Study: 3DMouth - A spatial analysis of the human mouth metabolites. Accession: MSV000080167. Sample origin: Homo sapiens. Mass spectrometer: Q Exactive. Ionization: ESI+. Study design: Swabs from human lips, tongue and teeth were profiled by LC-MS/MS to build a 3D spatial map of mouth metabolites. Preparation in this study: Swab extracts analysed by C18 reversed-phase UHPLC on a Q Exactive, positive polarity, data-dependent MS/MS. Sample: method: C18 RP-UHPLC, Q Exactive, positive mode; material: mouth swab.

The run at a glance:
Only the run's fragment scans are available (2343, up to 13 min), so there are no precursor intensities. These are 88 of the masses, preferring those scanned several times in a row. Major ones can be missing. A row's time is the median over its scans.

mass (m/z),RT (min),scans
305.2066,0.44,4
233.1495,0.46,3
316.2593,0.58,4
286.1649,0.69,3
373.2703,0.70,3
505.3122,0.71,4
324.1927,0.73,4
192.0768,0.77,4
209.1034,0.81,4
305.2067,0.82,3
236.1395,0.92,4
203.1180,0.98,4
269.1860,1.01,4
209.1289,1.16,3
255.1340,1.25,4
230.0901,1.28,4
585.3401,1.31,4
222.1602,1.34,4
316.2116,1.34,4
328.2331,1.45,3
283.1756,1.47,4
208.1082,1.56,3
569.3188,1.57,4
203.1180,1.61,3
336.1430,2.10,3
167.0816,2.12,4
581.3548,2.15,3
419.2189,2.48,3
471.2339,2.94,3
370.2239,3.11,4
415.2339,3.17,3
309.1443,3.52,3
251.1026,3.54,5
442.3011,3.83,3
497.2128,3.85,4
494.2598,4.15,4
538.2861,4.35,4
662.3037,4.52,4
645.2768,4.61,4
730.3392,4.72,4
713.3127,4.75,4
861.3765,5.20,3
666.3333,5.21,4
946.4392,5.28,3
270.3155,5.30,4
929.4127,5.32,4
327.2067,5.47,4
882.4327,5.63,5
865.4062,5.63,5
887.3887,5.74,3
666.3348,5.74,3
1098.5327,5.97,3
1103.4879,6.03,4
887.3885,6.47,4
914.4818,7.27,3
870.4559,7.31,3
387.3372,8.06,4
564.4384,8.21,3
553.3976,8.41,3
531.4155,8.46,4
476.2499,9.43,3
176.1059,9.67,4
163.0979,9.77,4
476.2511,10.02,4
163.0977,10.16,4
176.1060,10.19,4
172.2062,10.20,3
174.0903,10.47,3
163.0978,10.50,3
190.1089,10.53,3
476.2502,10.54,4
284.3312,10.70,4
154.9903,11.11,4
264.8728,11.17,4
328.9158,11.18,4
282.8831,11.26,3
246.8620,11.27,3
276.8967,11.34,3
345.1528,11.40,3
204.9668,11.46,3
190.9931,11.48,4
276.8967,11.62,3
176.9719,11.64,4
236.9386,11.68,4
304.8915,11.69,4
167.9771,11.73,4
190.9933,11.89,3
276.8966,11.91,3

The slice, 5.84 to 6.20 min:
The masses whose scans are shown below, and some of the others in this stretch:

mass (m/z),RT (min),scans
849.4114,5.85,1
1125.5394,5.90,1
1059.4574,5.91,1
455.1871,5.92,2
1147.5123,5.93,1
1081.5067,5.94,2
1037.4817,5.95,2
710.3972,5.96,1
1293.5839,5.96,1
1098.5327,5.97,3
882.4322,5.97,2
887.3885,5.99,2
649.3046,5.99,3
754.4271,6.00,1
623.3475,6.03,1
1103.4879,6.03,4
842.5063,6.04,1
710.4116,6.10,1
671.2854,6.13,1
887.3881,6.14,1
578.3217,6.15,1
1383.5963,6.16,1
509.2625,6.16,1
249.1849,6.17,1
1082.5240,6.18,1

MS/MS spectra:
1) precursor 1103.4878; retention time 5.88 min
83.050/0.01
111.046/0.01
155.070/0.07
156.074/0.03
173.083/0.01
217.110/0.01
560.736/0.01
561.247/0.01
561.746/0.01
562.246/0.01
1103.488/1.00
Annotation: Ion formula probably C52H79O25+. This scan alone may not settle the call.

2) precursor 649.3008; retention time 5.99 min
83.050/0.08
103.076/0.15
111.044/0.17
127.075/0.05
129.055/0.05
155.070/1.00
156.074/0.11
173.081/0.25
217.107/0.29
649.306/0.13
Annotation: By mass alone: 103.076 C5H11O2+, 83.050 C5H7O+. No formula scored well. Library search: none.

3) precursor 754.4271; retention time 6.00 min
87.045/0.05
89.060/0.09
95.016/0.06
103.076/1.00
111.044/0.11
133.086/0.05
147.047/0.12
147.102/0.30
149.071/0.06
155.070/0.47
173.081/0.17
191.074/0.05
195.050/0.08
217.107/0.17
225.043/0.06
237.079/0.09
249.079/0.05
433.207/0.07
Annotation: By mass alone: 103.076 C5H11O2+, 89.060 C4H9O2+. No formula scored well. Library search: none.

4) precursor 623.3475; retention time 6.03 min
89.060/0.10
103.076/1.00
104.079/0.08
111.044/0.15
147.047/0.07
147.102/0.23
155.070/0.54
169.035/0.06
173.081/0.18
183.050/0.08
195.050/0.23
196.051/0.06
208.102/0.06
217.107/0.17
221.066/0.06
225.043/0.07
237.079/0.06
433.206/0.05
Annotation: By mass alone: 111.044 C6H7O2+, 103.076 C5H11O2+, 89.060 C4H9O2+. No formula scored well. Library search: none.

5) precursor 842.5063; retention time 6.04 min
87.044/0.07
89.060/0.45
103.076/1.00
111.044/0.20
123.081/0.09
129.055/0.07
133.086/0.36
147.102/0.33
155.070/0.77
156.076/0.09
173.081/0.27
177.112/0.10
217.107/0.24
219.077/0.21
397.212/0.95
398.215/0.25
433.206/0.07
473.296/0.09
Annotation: By mass alone: 103.076 C5H11O2+, 89.060 C4H9O2+, 87.044 C4H7O2+. Commonly read as 89.060 (polyethylene glycol unit), though other structures fit. No formula scored well. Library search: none.

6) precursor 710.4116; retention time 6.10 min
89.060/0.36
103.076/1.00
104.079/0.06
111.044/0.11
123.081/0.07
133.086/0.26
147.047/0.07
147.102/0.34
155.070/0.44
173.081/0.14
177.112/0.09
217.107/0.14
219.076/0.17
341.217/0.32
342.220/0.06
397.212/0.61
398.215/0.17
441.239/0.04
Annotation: By mass alone: 103.076 C5H11O2+, 89.060 C4H9O2+. Commonly read as 89.060 (polyethylene glycol unit), though other structures fit. Ranked ion formulas (unconfirmed): C37H60NO12+, score 0.49. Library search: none.

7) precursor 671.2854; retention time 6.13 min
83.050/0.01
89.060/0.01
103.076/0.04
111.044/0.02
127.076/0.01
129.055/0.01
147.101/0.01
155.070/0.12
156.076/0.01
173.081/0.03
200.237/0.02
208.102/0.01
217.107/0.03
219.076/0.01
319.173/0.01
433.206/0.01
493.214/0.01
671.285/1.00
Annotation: By mass alone: 111.044 C6H7O2+, 103.076 C5H11O2+, 89.060 C4H9O2+, 83.050 C5H7O+. No formula scored well. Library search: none.

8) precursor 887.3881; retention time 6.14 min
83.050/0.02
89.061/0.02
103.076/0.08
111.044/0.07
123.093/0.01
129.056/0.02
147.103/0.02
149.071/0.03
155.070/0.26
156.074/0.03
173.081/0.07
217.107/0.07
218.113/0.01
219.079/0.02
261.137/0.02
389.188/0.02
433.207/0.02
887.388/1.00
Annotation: C40H64NaO20+; most likely C40H64O20 as [M+Na]+. No structure assigned. This ion alone may not settle the call. (p = 0.85).
Peak formulas, by exact mass:
887.388 = C40H64NaO20+ (precursor)
219.079 = C14H12NaO+
217.107 = C10H17O5+
173.081 = C8H13O4+
111.044 = C6H7O2+
103.076 = C5H11O2+
89.061 = C4H9O2+
83.050 = C5H7O+

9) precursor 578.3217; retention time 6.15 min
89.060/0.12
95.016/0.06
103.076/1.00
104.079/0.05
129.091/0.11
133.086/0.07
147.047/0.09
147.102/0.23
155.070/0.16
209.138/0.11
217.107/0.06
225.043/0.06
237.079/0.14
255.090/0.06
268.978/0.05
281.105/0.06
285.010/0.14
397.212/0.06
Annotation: By mass alone: 103.076 C5H11O2+, 89.060 C4H9O2+. No formula scored well. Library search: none.

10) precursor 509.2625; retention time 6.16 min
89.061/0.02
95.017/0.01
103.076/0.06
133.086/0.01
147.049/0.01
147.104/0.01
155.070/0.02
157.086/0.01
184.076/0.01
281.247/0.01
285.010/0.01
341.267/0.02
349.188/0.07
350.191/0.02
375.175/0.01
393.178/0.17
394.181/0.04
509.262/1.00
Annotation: C27H38N2NaO6+; most likely C27H38N2O6 as [M+Na]+. No structure assigned. This ion alone may not settle the call. (p = 0.82).
Peak formulas, by exact mass:
509.262 = C27H38N2NaO6+ (precursor)
393.178 = C21H26N2NaO4+
349.188 = C20H26N2NaO2+
184.076 = C12H10NO+
157.086 = C8H13O3+
103.076 = C5H11O2+

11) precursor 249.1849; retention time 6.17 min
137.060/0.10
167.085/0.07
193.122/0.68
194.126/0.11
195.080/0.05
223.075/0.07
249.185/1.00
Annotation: Precursor loses C4H8 to 193.122. Ranked ion formulas (unconfirmed): C16H25O2+, score 0.59. Under C16H25O2+: assigned ions: 193.122 C12H17O2+, 137.060 C8H9O2+. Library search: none.

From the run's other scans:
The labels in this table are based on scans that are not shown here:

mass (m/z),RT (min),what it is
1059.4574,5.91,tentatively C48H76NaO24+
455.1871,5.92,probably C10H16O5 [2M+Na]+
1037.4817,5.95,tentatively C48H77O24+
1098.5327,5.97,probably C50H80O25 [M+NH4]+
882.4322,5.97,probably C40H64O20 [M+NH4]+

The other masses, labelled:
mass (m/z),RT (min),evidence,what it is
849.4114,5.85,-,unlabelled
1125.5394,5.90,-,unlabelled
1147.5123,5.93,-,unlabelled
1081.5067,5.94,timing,probably [M+H]+ of the molecule that gives 1098.5327 (C50H80O25)
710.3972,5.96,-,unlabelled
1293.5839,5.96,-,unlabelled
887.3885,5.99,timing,probably [M+Na]+ of the molecule that gives 882.4322 (C40H64O20)
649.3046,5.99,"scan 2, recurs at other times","unlabelled (perhaps background, or a peak's tail)"
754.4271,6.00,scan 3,unlabelled
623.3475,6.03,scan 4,unlabelled
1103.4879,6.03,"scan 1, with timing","tentatively C52H79O25+, though it may just be [M+Na]+ of the molecule that gives 1098.5327 (C50H80O25)"
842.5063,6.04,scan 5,unlabelled
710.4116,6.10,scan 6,unlabelled
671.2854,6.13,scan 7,unlabelled
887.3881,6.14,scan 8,probably C40H64O20 [M+Na]+
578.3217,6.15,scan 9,unlabelled
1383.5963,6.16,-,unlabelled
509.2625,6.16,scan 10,probably C27H38N2O6 [M+Na]+
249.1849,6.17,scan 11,unlabelled
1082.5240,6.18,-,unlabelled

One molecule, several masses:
- At 5.97 min, 2 masses probably come from one molecule, C50H80O25: 1098.5327 [M+NH4]+ and 1081.5067 [M+H]+.
- At 5.97 min, 2 masses probably come from one molecule, C40H64O20: 882.4322 [M+NH4]+ and 887.3885 [M+Na]+.